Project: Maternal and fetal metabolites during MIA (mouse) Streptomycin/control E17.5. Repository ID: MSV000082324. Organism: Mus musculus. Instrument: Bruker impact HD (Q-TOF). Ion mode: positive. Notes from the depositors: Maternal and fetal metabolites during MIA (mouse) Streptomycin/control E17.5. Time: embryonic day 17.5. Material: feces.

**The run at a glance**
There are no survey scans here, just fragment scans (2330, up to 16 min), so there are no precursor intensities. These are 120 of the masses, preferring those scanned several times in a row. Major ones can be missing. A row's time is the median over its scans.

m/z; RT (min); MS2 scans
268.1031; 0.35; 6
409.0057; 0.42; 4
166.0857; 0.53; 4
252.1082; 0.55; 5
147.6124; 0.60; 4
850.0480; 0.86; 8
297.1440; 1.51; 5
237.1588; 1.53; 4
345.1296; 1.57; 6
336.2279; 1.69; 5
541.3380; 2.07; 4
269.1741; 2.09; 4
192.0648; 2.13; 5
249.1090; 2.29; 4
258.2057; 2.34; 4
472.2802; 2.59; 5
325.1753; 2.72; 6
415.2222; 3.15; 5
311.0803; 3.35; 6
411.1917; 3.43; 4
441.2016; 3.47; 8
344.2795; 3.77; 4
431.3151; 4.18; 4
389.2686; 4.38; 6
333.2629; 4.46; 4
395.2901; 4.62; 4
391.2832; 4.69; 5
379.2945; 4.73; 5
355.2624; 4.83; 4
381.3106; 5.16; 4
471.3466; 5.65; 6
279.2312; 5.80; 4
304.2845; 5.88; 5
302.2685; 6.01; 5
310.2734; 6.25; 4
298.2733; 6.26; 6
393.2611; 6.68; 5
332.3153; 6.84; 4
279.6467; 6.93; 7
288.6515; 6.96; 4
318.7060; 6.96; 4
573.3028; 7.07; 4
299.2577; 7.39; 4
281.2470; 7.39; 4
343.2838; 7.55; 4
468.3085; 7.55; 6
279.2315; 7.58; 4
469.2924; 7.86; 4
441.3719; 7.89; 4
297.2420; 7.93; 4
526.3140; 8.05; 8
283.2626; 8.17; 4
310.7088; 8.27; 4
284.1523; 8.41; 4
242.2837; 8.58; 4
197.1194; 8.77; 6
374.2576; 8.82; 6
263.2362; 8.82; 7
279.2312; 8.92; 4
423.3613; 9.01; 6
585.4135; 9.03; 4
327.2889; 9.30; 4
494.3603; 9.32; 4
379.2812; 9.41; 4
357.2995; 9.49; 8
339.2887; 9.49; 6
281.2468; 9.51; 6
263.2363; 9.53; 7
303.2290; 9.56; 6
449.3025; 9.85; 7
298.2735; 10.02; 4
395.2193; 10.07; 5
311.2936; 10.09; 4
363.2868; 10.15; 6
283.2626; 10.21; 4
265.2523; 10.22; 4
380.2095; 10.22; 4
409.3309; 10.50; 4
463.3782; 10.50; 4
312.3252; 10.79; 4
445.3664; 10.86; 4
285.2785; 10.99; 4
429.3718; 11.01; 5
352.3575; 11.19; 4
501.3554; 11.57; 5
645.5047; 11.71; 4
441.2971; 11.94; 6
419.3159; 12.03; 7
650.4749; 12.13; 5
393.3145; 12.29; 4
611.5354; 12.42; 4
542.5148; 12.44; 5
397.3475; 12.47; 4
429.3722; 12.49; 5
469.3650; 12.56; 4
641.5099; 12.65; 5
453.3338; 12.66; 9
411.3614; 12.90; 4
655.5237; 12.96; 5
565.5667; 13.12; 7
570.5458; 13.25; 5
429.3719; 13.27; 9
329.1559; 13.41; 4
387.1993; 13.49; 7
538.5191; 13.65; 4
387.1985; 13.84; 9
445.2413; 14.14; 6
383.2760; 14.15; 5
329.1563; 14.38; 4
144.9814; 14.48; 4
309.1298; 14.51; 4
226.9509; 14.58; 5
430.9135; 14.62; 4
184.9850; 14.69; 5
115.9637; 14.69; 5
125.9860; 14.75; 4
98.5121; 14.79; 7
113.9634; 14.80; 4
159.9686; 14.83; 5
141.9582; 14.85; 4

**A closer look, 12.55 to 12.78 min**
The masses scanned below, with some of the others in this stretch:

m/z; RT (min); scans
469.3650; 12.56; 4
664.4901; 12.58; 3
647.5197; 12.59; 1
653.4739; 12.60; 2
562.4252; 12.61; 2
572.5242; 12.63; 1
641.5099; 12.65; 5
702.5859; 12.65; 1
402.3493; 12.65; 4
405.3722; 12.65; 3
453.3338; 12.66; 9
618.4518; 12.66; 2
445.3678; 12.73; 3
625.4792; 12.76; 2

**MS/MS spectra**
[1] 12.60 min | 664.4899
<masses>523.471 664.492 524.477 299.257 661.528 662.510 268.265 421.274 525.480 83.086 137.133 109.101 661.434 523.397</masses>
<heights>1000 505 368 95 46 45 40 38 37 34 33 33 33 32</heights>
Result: phosphatidylethanolamine; PE 30:0; C35H70NO8P; [M+H]+.
Fragment ions:
m/z 299.257 C18H35O3+
m/z 523.471 C33H63O4+
m/z 664.492 C35H71NO8P+ precursor

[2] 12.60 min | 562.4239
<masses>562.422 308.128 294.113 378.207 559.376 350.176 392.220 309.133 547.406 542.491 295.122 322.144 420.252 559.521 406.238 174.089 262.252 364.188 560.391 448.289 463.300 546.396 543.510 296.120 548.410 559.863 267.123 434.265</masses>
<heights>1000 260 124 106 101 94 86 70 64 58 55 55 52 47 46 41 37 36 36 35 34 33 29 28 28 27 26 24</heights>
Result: Ion formula probably C37H56NO3+.
Fragment ions:
m/z 262.252 C18H32N+
m/z 294.113 C18H16NO3+
m/z 308.128 C19H18NO3+
m/z 322.144 C20H20NO3+
m/z 350.176 C22H24NO3+
m/z 364.188 C23H26NO3+
m/z 392.220 C25H30NO3+
m/z 406.238 C26H32NO3+
m/z 420.252 C27H34NO3+
m/z 562.422 C37H56NO3+ precursor

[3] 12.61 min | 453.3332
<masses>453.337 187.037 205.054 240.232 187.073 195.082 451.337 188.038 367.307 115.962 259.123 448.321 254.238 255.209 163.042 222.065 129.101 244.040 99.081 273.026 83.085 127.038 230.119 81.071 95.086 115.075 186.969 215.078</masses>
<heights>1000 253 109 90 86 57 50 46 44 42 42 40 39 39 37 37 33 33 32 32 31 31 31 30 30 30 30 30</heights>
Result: By mass alone: 115.075 C6H11O2+, 83.085 C6H11+. No confident formula. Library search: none.

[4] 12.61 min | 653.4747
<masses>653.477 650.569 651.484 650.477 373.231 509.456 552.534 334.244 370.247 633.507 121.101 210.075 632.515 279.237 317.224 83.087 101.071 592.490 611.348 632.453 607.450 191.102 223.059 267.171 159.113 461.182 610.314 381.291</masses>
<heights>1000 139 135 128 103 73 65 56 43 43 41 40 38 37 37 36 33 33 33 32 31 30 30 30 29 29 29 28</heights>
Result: By mass alone: 121.101 C9H13+, 101.071 C4H9N2O+. No confident formula. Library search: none.

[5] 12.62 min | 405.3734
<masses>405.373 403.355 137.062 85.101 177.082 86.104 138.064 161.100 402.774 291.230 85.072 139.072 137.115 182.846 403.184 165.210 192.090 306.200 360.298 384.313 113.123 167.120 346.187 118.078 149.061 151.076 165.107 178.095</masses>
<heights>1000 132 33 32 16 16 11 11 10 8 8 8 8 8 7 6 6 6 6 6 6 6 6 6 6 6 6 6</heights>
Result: By mass alone: 85.101 C6H13+. Tentative formulas, best first: C27H49O2+ 0.19. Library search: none.

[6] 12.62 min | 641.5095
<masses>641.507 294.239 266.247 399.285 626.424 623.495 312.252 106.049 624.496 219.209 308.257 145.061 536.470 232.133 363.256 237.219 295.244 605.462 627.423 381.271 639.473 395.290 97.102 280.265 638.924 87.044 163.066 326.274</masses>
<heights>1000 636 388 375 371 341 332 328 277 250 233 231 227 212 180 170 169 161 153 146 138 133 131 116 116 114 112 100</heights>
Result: The ion is C36H69N2O7+.

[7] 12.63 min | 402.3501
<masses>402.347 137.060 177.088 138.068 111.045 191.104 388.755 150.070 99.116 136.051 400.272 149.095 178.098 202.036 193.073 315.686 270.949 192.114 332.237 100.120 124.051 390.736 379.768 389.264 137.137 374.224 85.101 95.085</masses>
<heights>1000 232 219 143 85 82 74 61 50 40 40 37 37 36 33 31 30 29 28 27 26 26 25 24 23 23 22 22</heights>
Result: By mass alone: 137.060 C8H9O2+, 99.116 C7H15+, 95.085 C7H11+, 85.101 C6H13+. No confident formula. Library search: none.

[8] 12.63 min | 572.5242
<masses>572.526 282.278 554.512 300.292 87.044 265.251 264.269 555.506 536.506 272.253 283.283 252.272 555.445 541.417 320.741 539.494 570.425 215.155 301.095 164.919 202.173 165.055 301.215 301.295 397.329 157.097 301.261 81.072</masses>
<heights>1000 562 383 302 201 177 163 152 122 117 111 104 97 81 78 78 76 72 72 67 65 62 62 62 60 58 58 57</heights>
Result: Tentatively the lipid Cer 34:0;O4 (C34H69NO5, [M+H]+).

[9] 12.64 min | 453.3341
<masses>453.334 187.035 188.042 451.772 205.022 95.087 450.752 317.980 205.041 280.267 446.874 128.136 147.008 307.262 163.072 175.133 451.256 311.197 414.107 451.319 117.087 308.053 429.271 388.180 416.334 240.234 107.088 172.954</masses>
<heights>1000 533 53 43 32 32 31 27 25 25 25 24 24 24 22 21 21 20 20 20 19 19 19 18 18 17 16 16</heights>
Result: Tentative formulas, best first: C23H50O6P+ 0.20. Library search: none.

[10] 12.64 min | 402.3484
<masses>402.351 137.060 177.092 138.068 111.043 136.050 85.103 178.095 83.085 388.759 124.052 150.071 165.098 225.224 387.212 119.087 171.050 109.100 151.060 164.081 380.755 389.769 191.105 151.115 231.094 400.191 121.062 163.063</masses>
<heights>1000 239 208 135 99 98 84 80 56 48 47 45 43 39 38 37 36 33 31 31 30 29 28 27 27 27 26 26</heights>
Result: By mass alone: 83.085 C6H11+. No confident formula. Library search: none.

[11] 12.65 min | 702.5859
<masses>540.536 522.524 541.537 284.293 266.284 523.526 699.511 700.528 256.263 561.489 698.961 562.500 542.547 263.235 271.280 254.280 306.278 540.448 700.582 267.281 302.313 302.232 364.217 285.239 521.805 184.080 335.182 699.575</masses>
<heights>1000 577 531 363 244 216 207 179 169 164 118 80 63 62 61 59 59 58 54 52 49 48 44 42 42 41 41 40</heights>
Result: Probably HexCer 34:0;O2, C40H79NO8, as [M+H]+.
Fragment ions:
m/z 184.080 C5H14NO6+
m/z 256.263 C16H34NO+
m/z 266.284 C18H36N+
m/z 284.293 C18H38NO+
m/z 302.232 C16H32NO4+
m/z 306.278 C20H36NO+
m/z 522.524 C34H68NO2+
m/z 540.536 C34H70NO3+
m/z 542.547 C34H72NO3+
m/z 562.500 C32H68NO6+

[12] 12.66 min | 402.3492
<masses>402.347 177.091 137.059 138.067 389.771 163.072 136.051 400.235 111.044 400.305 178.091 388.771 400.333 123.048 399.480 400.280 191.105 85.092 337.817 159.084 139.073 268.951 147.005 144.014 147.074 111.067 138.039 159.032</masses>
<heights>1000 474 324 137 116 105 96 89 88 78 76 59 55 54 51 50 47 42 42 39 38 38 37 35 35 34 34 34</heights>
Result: By mass alone: 111.044 C6H7O2+. Tentative formulas, best first: C23H49NO2P+ 0.10. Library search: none.

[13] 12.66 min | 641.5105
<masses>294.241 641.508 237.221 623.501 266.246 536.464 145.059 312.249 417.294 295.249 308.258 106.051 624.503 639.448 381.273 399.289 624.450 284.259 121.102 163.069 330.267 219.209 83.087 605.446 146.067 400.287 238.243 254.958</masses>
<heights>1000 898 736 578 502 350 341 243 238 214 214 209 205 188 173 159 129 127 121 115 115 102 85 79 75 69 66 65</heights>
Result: Ion C36H69N2O7+, likely [M+H]+ of C36H68N2O7; structure open.
Fragment ions:
m/z 121.102 C9H13+
m/z 219.209 C16H27+
m/z 237.221 C16H29O+
m/z 266.246 C17H32NO+
m/z 294.241 C18H32NO2+
m/z 308.258 C19H34NO2+
m/z 330.267 C21H34N2O+•
m/z 381.273 C21H37N2O4+
m/z 417.294 C21H41N2O6+
m/z 536.464 C33H62NO4+
m/z 641.508 C36H69N2O7+ precursor
Structure candidates for C36H68N2O7 [M+H]+, most likely first:
Topostin D (D640), CCCCCCCCCCCCCC(CC(=O)NCC(=O)NC(CO)C(=O)O)OC(=O)CCCCCCCCCCCC(C)C 14%
CC(C)CCCCCCCCCCCC(=O)OC(CCCCCCCCCCC(C)C)CC(=O)NCC(=O)NC(CO)C(=O)O 14%
NAGlySer 15:0/16:0, CCCCCCCCCCCCCCC(=O)OC(CCCCCCCC)CCCCCCC(=O)NCC(=O)NC(CO)C(=O)O 4%
not listed 68%

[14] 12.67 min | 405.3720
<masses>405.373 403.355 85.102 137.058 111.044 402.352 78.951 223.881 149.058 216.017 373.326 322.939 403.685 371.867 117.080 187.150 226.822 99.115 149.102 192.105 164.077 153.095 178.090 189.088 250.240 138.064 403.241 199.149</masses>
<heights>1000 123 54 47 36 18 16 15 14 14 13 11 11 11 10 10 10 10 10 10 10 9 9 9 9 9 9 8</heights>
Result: Ion formula probably C27H49O2+.

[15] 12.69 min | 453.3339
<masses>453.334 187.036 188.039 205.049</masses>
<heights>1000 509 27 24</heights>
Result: Ion formula probably C28H46NaO3+.
Fragment ions:
m/z 187.036 C9H8NaO3+
m/z 453.334 C28H46NaO3+ precursor
Structure candidates for C28H46O3 [M+Na]+, most likely first:
Cc1c(O)cc2c(c1C=O)OC(C)(CCCC(C)CCCC(C)CCCC(C)C)CC2 11%
Cc1cc(O)c(C=O)c2c1OC(C)(CCCC(C)CCCC(C)CCCC(C)C)CC2 10%
CC(=O)c1c(O)ccc2c1OC(C)(CCCC(C)CCCC(C)CCCC(C)C)CC2 6%
CC(=O)c1cc2c(cc1O)OC(C)(CCCC(C)CCCC(C)CCCC(C)C)CC2 4%
not listed 69%

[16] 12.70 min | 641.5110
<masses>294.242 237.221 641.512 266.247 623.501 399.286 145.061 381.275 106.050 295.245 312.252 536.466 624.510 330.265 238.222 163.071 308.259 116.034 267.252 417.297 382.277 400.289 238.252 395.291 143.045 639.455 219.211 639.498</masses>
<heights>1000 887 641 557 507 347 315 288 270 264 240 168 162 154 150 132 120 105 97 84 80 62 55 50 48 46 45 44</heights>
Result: Ion C36H69N2O7+, likely [M+H]+ of C36H68N2O7; structure open.
Fragment ions:
m/z 106.050 C3H8NO3+
m/z 116.034 C4H6NO3+
m/z 143.045 C5H7N2O3+
m/z 145.061 C5H9N2O3+
m/z 163.071 C5H11N2O4+
m/z 237.221 C16H29O+
m/z 238.252 C16H32N+
m/z 266.247 C17H32NO+
m/z 294.242 C18H32NO2+
m/z 312.252 C18H34NO3+
m/z 330.265 C21H34N2O+•
m/z 381.275 C21H37N2O4+
m/z 395.291 C22H39N2O4+
m/z 399.286 C21H39N2O5+
m/z 536.466 C33H62NO4+
m/z 641.512 C36H69N2O7+ precursor
Structure candidates for C36H68N2O7 [M+H]+, most likely first:
Topostin D (D640), CCCCCCCCCCCCCC(CC(=O)NCC(=O)NC(CO)C(=O)O)OC(=O)CCCCCCCCCCCC(C)C 14%
CC(C)CCCCCCCCCCCC(=O)OC(CCCCCCCCCCC(C)C)CC(=O)NCC(=O)NC(CO)C(=O)O 14%
NAGlySer 15:0/16:0, CCCCCCCCCCCCCCC(=O)OC(CCCCCCCC)CCCCCCC(=O)NCC(=O)NC(CO)C(=O)O 4%
not listed 68%

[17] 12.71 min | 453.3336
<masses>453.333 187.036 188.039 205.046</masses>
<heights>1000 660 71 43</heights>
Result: Ion formula probably C28H46NaO3+.
Fragment ions:
m/z 187.036 C9H8NaO3+
m/z 453.333 C28H46NaO3+ precursor
Structure candidates for C28H46O3 [M+Na]+, most likely first:
Cc1c(O)cc2c(c1C=O)OC(C)(CCCC(C)CCCC(C)CCCC(C)C)CC2 11%
Cc1cc(O)c(C=O)c2c1OC(C)(CCCC(C)CCCC(C)CCCC(C)C)CC2 10%
CC(=O)c1c(O)ccc2c1OC(C)(CCCC(C)CCCC(C)CCCC(C)C)CC2 6%
CC(=O)c1cc2c(cc1O)OC(C)(CCCC(C)CCCC(C)CCCC(C)C)CC2 4%
not listed 69%

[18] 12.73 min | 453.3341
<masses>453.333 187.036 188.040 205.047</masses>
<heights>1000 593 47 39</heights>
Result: Ion formula probably C28H46NaO3+.
Fragment ions:
m/z 187.036 C9H8NaO3+
m/z 453.333 C28H46NaO3+ precursor
Structure candidates for C28H46O3 [M+Na]+, most likely first:
Cc1c(O)cc2c(c1C=O)OC(C)(CCCC(C)CCCC(C)CCCC(C)C)CC2 11%
Cc1cc(O)c(C=O)c2c1OC(C)(CCCC(C)CCCC(C)CCCC(C)C)CC2 10%
CC(=O)c1c(O)ccc2c1OC(C)(CCCC(C)CCCC(C)CCCC(C)C)CC2 6%
CC(=O)c1cc2c(cc1O)OC(C)(CCCC(C)CCCC(C)CCCC(C)C)CC2 4%
not listed 69%

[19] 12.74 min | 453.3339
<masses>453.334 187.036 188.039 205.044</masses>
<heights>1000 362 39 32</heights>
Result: Ion formula probably C28H46NaO3+.
Fragment ions:
m/z 187.036 C9H8NaO3+
m/z 453.334 C28H46NaO3+ precursor
Structure candidates for C28H46O3 [M+Na]+, most likely first:
Cc1c(O)cc2c(c1C=O)OC(C)(CCCC(C)CCCC(C)CCCC(C)C)CC2 11%
Cc1cc(O)c(C=O)c2c1OC(C)(CCCC(C)CCCC(C)CCCC(C)C)CC2 10%
CC(=O)c1c(O)ccc2c1OC(C)(CCCC(C)CCCC(C)CCCC(C)C)CC2 6%
CC(=O)c1cc2c(cc1O)OC(C)(CCCC(C)CCCC(C)CCCC(C)C)CC2 4%
not listed 69%

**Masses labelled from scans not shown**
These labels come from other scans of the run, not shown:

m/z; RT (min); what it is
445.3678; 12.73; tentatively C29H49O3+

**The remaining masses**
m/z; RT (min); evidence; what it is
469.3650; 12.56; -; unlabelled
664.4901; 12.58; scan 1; PE 30:0, C35H70NO8P [M+H]+
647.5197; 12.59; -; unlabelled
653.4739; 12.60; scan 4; unlabelled
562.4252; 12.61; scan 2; tentatively C37H56NO3+
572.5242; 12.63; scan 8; tentatively Cer 34:0;O4, C34H69NO5 [M+H]+
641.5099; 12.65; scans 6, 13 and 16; probably C36H68N2O7 [M+H]+
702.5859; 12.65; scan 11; likely HexCer 34:0;O2, C40H79NO8 [M+H]+
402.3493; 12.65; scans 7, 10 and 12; unlabelled
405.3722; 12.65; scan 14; tentatively C27H49O2+
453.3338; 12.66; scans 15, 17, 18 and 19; tentatively C28H46NaO3+
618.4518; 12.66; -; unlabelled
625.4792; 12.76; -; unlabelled